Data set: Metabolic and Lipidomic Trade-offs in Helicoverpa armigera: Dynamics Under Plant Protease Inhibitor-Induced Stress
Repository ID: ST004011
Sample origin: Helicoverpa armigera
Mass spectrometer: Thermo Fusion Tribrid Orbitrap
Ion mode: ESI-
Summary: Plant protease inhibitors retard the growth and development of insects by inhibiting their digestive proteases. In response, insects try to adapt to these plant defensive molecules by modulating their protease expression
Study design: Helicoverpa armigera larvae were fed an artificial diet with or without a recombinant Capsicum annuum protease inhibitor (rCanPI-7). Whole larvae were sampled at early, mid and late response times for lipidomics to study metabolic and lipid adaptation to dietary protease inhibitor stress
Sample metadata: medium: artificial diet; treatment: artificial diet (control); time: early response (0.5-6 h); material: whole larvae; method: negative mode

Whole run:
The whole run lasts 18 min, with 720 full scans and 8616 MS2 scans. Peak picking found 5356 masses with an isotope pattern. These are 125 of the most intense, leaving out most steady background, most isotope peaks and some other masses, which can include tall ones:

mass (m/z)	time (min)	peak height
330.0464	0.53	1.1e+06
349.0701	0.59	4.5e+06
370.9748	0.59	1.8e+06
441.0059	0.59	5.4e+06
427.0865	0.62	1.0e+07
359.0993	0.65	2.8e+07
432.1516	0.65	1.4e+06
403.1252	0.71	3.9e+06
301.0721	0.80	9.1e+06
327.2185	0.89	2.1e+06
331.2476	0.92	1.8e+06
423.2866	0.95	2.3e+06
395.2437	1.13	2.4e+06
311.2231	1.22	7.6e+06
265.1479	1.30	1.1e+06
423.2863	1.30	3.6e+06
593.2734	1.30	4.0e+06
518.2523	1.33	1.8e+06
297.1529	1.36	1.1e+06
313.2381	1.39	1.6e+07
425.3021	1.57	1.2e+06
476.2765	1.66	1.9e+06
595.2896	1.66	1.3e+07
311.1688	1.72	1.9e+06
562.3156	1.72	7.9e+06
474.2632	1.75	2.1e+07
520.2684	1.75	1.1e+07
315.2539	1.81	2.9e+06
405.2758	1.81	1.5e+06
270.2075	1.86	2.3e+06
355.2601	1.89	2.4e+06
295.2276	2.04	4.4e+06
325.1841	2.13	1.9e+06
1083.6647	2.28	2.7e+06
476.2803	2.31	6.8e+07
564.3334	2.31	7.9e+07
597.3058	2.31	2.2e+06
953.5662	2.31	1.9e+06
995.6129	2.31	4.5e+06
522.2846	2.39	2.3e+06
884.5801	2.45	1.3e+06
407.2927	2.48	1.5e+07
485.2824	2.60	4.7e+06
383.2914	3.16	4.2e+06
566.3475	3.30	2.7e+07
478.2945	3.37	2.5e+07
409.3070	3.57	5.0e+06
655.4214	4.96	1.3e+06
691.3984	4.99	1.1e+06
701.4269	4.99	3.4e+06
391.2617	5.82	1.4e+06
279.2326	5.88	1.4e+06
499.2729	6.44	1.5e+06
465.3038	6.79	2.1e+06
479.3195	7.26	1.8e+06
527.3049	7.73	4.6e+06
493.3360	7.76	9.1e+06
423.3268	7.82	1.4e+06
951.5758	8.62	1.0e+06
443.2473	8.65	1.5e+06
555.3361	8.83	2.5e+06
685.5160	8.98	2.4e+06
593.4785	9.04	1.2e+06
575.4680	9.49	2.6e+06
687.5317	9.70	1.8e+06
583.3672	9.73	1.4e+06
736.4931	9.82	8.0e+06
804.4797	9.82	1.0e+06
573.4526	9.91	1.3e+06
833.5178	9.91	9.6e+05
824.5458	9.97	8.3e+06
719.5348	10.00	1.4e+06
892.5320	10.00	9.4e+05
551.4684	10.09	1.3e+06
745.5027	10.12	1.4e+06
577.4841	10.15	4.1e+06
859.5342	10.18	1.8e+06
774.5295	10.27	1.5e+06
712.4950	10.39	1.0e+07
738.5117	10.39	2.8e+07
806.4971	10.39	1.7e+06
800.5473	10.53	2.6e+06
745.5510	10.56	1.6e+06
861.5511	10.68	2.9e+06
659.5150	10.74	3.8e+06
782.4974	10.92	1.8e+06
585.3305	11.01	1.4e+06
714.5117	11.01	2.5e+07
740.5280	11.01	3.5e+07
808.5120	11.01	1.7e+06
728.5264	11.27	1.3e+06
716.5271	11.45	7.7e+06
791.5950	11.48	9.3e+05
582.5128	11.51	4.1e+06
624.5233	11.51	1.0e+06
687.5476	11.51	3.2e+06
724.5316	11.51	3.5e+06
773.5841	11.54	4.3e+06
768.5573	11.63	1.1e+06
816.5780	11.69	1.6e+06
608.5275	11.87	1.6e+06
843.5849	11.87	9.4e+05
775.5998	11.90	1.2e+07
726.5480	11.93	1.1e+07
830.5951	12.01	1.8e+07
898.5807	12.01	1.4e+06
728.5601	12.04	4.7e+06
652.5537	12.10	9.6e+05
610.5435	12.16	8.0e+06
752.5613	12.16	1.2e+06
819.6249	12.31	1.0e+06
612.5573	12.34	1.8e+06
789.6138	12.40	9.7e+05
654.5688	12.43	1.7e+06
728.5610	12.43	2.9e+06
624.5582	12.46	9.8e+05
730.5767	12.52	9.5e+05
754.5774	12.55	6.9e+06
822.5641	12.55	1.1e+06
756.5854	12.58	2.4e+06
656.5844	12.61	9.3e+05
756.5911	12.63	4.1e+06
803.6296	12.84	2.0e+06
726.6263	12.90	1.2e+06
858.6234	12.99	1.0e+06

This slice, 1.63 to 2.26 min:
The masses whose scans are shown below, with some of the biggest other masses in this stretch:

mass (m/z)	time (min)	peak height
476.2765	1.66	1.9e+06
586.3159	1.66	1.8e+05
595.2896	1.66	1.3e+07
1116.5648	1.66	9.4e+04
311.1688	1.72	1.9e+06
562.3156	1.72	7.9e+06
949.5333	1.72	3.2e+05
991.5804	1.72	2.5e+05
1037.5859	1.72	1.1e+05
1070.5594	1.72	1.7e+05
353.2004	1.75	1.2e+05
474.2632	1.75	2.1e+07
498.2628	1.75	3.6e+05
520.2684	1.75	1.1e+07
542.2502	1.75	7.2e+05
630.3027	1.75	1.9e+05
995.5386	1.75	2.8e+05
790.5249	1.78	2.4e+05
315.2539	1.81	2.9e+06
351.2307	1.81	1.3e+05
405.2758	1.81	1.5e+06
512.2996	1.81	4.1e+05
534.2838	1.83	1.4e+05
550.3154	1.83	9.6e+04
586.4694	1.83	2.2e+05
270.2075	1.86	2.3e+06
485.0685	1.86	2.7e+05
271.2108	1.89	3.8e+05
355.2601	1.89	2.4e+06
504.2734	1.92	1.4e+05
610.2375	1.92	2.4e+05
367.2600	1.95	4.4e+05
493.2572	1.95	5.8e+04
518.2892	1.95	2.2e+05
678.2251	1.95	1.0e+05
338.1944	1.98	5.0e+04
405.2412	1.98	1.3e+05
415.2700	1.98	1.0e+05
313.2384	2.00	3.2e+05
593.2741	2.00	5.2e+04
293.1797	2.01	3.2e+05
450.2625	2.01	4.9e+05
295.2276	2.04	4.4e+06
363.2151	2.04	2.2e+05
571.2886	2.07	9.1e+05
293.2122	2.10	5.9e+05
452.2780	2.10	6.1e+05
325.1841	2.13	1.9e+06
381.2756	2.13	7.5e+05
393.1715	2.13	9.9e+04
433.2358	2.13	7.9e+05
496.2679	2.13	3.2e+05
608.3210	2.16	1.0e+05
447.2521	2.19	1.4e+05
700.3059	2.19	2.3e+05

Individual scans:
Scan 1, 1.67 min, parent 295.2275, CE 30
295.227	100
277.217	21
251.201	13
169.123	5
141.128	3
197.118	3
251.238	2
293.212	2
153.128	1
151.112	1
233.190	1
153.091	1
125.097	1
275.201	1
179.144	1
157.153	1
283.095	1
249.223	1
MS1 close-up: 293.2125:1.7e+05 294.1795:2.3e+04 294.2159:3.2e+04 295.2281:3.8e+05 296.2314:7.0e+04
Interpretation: Ion formula C18H31O3-; adduct and structure open. Possibly formed in the source. Estimated probability 1.00.
Peak assignments: 295.227: C18H31O3- precursor; 277.217: C18H29O2- loss of H2O; 251.238: C17H31O- loss of CO2; 251.201: C16H27O2- loss of C2H4O; 233.190: C16H25O- loss of C2H6O2; 197.118: C11H17O3- loss of C7H14; 169.123: C10H17O2-; 153.128: C10H17O-; 153.091: C9H13O2-; 151.112: C10H15O-; 141.128: C9H17O-

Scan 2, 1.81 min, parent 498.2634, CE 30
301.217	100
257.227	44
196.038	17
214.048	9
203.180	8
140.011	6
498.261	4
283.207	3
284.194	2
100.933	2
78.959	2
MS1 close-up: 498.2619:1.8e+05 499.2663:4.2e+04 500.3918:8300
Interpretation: LPE 20:5, C25H42NO7P, [M-H]-; lysophosphatidylethanolamine by its class-specific fragments.
Peak assignments: 498.261: C25H41NO7P- precursor; 301.217: C20H29O2-; 257.227: C19H29-; 214.048: C5H13NO6P-; 203.180: C15H23-; 196.038: C5H11NO5P-; 140.011: C2H7NO4P-

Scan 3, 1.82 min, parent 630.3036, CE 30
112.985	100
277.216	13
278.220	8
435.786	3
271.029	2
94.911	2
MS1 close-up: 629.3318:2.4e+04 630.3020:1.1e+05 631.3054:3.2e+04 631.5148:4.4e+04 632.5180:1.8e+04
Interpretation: Ion formula C28H50NNaO11P-; adduct and structure open. Another ion of the same compound would help confirm this. Estimated probability 0.98.
Peak assignments: 112.985: C2H2NaO4-

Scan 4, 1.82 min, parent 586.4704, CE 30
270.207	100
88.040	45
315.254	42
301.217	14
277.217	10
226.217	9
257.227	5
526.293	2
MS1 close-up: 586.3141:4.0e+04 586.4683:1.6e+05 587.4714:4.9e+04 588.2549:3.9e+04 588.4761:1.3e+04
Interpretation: Tentative formulas, best first: C33H64NO7- 0.83. If C33H64NO7-: fragments: 315.254 C18H35O4-, 301.217 C20H29O2-, 277.217 C18H29O2-, 270.207 C15H28NO3-, 257.227 C19H29-, 226.217 C14H28NO-, 88.040 C3H6NO2-.

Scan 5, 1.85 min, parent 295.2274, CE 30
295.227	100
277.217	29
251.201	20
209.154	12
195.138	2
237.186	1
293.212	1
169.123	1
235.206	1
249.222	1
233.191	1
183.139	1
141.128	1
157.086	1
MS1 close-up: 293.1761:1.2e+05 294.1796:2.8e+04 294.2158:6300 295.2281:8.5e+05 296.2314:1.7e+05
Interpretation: Ion formula C18H31O3-; adduct and structure open. Estimated probability 1.00. Likely class: Fatty Acyls.
Peak assignments: 295.227: C18H31O3- precursor; 277.217: C18H29O2- loss of H2O; 251.201: C16H27O2- loss of C2H4O; 237.186: C15H25O2- loss of C3H6O; 209.154: C13H21O2- loss of C5H10O; 195.138: C12H19O2-

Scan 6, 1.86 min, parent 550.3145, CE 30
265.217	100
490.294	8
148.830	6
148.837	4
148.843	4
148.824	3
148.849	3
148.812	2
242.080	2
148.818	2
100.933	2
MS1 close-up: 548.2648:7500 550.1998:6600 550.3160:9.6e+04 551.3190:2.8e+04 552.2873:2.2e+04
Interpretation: LPC 17:2, C25H48NO7P, [M+HCOO]-; lysophosphatidylcholine by its class-specific fragments.
Peak assignments: 490.294: C24H45NO7P- loss of C2H4O2; 265.217: C17H29O2-

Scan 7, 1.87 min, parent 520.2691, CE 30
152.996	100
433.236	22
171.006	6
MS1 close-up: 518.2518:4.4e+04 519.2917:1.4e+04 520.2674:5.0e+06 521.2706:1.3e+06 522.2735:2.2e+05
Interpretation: Ion formula C24H43NO9P-; adduct and structure open. Estimated probability 1.00. Likely class: Glycerophospholipids.
Peak assignments: 433.236: C21H38O7P- loss of C3H5NO2; 171.006: C3H8O6P-; 152.996: C3H6O5P-

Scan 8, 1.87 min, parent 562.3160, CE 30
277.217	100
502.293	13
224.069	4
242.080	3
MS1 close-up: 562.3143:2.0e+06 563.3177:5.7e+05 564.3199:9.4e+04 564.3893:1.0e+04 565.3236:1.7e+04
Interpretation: Lipid: LPC 18:3 (C26H48NO7P, [M+HCOO]-).
Peak assignments: 502.293: C25H45NO7P- loss of C2H4O2; 277.217: C18H29O2-

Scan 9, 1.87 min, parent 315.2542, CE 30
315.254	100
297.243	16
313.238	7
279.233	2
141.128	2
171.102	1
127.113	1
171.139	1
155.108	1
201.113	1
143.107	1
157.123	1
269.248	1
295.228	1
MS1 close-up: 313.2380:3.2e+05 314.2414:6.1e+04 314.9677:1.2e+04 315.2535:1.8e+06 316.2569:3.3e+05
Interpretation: [M-H]- of 9,10-Dihydroxystearic acid (C18H36O4); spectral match. CCCCCCCCC(O)C(O)CCCCCCCC(=O)O Branching and double-bond position are not determined by this spectrum. (Lipids and lipid-like molecules / Fatty Acyls).
Peak assignments: 315.254: C18H35O4- precursor; 297.243: C18H33O3- loss of H2O; 279.233: C18H31O2- loss of 2 H2O; 201.113: C10H17O4-; 171.139: C10H19O2-; 171.102: C9H15O3-; 155.108: C9H15O2-; 141.128: C9H17O-; 127.113: C8H15O-

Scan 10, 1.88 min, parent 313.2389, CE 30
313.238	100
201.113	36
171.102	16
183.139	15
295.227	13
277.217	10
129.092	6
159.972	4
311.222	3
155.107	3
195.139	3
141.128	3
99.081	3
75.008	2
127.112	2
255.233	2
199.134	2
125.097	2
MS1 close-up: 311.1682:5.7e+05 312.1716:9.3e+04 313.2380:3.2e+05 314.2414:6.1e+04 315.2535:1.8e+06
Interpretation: Ion formula C18H33O4-; adduct and structure open. Estimated probability 1.00. Likely class: Fatty Acyls.
Peak assignments: 313.238: C18H33O4- precursor; 295.227: C18H31O3- loss of H2O; 277.217: C18H29O2- loss of 2 H2O; 255.233: C16H31O2- loss of C2H2O2; 201.113: C10H17O4-; 199.134: C11H19O3-; 195.139: C12H19O2-; 183.139: C11H19O2-; 171.102: C9H15O3-; 155.107: C9H15O2-; 141.128: C9H17O-; 129.092: C7H13O2-; 127.112: C8H15O-; 125.097: C8H13O-; 99.081: C6H11O-; 75.008: C2H3O3-

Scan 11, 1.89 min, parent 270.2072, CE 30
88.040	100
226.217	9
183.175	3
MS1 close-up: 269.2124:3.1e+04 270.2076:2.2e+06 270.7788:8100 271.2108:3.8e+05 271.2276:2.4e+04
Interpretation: [M-H]- of C15H29NO3; probably N-Dodecanoyl-N-methylglycine, CCCCCCCCCCCC(=O)N(C)CC(=O)O or a near isomer. Estimated probability 0.80.
Peak assignments: 226.217: C14H28NO- loss of CO2; 88.040: C3H6NO2-

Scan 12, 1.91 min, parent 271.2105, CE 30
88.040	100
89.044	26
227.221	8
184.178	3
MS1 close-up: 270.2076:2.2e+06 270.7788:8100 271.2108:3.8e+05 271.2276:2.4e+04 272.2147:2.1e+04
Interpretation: [M-H]- of C15H29NO3; probably N-Dodecanoyl-N-methylglycine, CCCCCCCCCCCC(=O)N(C)CC(=O)O or a near isomer. Estimated probability 0.74. Likely class: Carboxylic acids and derivatives. What was isolated is the M+1 isotope of that ion.

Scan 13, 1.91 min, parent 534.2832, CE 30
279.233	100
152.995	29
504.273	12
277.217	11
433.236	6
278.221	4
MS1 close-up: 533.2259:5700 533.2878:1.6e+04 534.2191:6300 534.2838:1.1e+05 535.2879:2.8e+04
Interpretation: Ion formula C23H46NNaO9P-; adduct and structure open. Another ion of the same compound would help confirm this. Estimated probability 0.98.
Peak assignments: 504.273: C22H44NNaO8P- loss of CH2O; 279.233: C18H31O2-; 277.217: C18H29O2-

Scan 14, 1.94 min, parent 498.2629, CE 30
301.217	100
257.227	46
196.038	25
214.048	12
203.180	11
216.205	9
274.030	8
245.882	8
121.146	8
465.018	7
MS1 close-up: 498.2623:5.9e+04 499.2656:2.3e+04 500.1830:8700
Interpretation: Fragments are those of a lysophosphatidylethanolamine. Mass fits LPE 20:5, C25H42NO7P, as [M-H]-.
Peak assignments: 301.217: C20H29O2-; 257.227: C19H29-; 214.048: C5H13NO6P-; 203.180: C15H23-; 196.038: C5H11NO5P-

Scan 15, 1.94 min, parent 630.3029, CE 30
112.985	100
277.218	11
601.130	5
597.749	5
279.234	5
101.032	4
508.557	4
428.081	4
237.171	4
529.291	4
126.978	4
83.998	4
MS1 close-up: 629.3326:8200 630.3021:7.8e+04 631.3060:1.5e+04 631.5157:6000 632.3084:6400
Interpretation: Appears at about the same time as scan 8, and together they fit one molecule, C26H48NO7P, as [M+HCOO]- there and [M+HCOO+HCOONa]- here. That would make the ion C28H50NNaO11P-.
Peak assignments: 279.234: C18H31O2-; 277.218: C18H29O2-; 237.171: C11H25O5-; 112.985: C2H2NaO4-

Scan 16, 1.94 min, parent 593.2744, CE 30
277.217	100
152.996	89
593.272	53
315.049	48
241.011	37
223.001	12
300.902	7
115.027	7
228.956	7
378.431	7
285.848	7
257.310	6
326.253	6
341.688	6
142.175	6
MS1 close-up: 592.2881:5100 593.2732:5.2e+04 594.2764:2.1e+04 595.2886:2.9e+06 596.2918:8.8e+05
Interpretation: Level 3: LPI 18:3 | C27H47O12P | [M-H]-.
Peak assignments: 593.272: C27H46O12P- precursor; 315.049: C9H16O10P-; 277.217: C18H29O2-; 241.011: C6H10O8P-; 223.001: C6H8O7P-; 152.996: C3H6O5P-

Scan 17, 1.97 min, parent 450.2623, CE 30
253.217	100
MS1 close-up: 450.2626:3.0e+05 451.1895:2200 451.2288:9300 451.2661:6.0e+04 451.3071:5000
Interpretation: Tentatively the lipid LPE 16:1 (C21H42NO7P, [M-H]-). Estimated probability 0.64.
Peak assignments: 253.217: C16H29O2-

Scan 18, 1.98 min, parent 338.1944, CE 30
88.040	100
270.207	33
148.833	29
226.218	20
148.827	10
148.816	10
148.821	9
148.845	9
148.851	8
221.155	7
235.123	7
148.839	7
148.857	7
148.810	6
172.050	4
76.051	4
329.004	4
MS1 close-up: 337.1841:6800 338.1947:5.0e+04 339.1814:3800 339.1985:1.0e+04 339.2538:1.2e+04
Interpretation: [M-H+HCOONa]- of C15H29NO3; a weak lead is N-Dodecanoyl-N-methylglycine, CCCCCCCCCCCC(=O)N(C)CC(=O)O or something close to it. Estimated probability 0.68. Likely class: Carboxylic acids and derivatives. Another ion of the same compound would help confirm this.
Peak assignments: 270.207: C15H28NO3- loss of CHNaO2; 226.218: C14H28NO-; 221.155: C14H21O2-; 88.040: C3H6NO2-

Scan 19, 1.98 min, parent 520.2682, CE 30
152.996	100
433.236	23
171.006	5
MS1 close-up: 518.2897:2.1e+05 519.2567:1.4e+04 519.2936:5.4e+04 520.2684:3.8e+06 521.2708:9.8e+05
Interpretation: Ion formula C24H43NO9P-; adduct and structure open. Estimated probability 1.00.
Peak assignments: 433.236: C21H38O7P- loss of C3H5NO2; 171.006: C3H8O6P-; 152.996: C3H6O5P-

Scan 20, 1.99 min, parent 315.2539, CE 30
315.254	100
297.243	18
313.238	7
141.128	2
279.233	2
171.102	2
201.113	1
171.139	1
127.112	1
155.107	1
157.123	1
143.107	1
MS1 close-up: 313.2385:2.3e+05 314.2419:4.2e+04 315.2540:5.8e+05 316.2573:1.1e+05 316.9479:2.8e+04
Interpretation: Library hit: 9,10-Dihydroxystearic acid; C18H36O4; [M-H]-; CCCCCCCCC(O)C(O)CCCCCCCC(=O)O. In shorthand, FA 18:0;O2. Branching and double-bond position are not determined by this spectrum.
Peak assignments: 315.254: C18H35O4- precursor; 297.243: C18H33O3- loss of H2O; 279.233: C18H31O2- loss of 2 H2O; 201.113: C10H17O4-; 171.139: C10H19O2-; 171.102: C9H15O3-; 155.107: C9H15O2-; 141.128: C9H17O-; 127.112: C8H15O-

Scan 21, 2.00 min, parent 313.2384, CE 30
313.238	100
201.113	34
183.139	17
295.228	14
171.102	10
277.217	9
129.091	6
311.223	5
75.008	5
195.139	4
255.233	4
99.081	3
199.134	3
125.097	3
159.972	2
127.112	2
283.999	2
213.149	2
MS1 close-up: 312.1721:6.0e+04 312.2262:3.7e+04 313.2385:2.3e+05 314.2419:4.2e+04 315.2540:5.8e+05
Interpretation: Likely formula C18H34O4 ([M-H]-, ion C18H33O4-). Estimated probability 0.98.
Peak assignments: 313.238: C18H33O4- precursor; 295.228: C18H31O3- loss of H2O; 277.217: C18H29O2- loss of 2 H2O; 255.233: C16H31O2- loss of C2H2O2; 213.149: C12H21O3-; 201.113: C10H17O4-; 199.134: C11H19O3-; 195.139: C12H19O2-; 183.139: C11H19O2-; 171.102: C9H15O3-; 129.091: C7H13O2-; 127.112: C8H15O-; 125.097: C8H13O-; 99.081: C6H11O-; 75.008: C2H3O3-

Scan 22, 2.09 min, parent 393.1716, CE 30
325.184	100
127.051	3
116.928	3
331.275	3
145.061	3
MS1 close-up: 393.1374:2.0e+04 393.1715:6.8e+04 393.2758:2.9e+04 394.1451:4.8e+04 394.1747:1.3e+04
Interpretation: Likely formula C18H30O3S ([M-H+HCOONa]-, ion C19H30NaO5S-). Another ion of the same compound would help confirm this. Estimated probability 0.93.
Peak assignments: 325.184: C18H29O3S- loss of CHNaO2

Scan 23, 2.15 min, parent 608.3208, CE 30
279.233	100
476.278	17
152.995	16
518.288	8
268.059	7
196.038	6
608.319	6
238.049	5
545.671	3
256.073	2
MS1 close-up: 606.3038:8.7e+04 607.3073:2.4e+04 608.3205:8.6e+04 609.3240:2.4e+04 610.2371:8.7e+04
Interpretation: Ion formula C28H51NO11P-; adduct and structure open. Another ion of the same compound would help confirm this. Estimated probability 0.94.
Peak assignments: 608.319: C28H51NO11P- precursor; 518.288: C25H45NO8P- loss of C3H6O3; 476.278: C23H43NO7P-; 279.233: C18H31O2-; 268.059: C8H15NO7P-; 238.049: C7H13NO6P-; 196.038: C5H11NO5P-; 152.995: C3H6O5P-

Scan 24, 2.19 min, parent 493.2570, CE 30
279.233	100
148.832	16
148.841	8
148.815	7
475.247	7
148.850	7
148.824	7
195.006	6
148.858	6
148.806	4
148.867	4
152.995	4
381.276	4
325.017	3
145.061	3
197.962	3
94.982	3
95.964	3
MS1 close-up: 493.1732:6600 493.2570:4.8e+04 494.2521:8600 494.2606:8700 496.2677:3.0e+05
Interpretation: Best ion formula, uncertain: C23H42O9P-. Estimated probability 0.59.
Peak assignments: 475.247: C23H40O8P- loss of H2O; 279.233: C18H31O2-; 195.006: C5H8O6P-

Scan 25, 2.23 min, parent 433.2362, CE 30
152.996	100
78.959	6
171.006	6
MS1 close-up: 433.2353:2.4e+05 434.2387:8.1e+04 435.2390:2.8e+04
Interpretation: Ion formula C21H38O7P-; adduct and structure open. Estimated probability 1.00. Likely class: Glycerophospholipids. Possibly formed in the source.
Peak assignments: 171.006: C3H8O6P-; 152.996: C3H6O5P-; 78.959: O3P-

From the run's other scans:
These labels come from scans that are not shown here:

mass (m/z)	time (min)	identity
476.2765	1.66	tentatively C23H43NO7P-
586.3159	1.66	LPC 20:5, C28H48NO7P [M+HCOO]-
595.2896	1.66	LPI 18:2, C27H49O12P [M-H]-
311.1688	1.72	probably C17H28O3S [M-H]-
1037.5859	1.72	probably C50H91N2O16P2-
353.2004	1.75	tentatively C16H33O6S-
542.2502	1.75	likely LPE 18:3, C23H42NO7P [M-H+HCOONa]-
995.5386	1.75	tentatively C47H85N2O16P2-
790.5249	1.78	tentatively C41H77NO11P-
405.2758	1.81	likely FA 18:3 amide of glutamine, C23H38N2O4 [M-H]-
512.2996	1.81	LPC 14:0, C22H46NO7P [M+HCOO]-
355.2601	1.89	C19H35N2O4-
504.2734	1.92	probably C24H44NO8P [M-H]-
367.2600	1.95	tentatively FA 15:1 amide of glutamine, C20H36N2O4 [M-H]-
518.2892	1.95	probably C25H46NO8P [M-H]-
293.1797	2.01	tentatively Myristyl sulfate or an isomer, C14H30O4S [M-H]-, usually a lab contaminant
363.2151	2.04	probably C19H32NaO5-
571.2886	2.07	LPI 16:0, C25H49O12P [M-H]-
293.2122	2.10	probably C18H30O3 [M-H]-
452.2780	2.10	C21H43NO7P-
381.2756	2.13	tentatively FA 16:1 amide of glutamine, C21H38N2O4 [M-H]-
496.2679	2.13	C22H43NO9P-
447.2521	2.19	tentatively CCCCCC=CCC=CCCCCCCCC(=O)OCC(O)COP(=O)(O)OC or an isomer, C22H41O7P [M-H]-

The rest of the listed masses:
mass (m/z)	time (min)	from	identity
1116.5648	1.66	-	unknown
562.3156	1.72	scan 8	LPC 18:3, C26H48NO7P [M+HCOO]-
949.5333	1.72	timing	probably [2M-H]- of the molecule that gives 542.2502 (likely LPE 18:3)
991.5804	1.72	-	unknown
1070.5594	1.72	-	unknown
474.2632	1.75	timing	probably [M-H]- of the molecule that gives 542.2502 (likely LPE 18:3)
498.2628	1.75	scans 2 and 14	LPE 20:5, C25H42NO7P [M-H]-
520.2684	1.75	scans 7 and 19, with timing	probably [M+HCOO]- of the molecule that gives 542.2502 (likely LPE 18:3)
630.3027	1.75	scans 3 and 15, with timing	probably [M+HCOO+HCOONa]- of the molecule that gives 562.3156 (LPC 18:3)
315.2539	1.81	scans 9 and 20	putatively 9,10-Dihydroxystearic acid or an isomer, C18H36O4 [M-H]-
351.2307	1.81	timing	probably [M+Cl]- of the molecule that gives 315.2539 (putatively 9,10-Dihydroxystearic acid or an isomer)
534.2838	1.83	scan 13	probably C23H46NNaO9P-
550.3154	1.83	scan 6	LPC 17:2, C25H48NO7P [M+HCOO]-
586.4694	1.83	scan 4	unknown
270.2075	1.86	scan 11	likely N-Dodecanoyl-N-methylglycine or an isomer, C15H29NO3 [M-H]-, usually a lab contaminant
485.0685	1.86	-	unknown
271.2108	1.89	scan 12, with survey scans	probably an isotope peak of 270.2075
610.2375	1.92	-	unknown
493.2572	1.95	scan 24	tentatively C23H42O9P-
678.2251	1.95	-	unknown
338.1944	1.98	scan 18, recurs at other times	tentatively N-Dodecanoyl-N-methylglycine or an isomer, C15H29NO3 [M-H+HCOONa]-, usually a lab contaminant (perhaps background, or a peak's tail)
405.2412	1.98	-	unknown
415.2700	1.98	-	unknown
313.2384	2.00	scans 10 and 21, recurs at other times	probably C18H34O4 [M-H]- (perhaps background, or a peak's tail)
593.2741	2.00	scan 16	LPI 18:3, C27H47O12P [M-H]-
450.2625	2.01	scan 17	tentatively LPE 16:1, C21H42NO7P [M-H]-
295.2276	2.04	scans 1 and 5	C18H31O3-
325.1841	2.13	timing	probably [M-H]- of the molecule that gives 393.1715 (C18H30O3S)
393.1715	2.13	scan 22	probably C18H30O3S [M-H+HCOONa]-
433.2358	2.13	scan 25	C21H38O7P-
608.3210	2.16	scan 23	probably C28H51NO11P-
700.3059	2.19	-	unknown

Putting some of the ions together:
- At 1.72 min, 2 masses probably come from one molecule, LPC 18:3 (C26H48NO7P): 562.3156 [M+HCOO]- and 630.3027 [M+HCOO+HCOONa]-.
- At 1.75 min, 4 masses probably come from one molecule, likely LPE 18:3 (C23H42NO7P): 542.2502 [M-H+HCOONa]-, 474.2632 [M-H]-, 520.2684 [M+HCOO]- and 949.5333 [2M-H]-.
- At 1.81 min, 2 masses probably come from one molecule, putatively 9,10-Dihydroxystearic acid or an isomer (C18H36O4): 315.2539 [M-H]- and 351.2307 [M+Cl]-.
- At 2.13 min, 2 masses probably come from one molecule, C18H30O3S: 393.1715 [M-H+HCOONa]- and 325.1841 [M-H]-.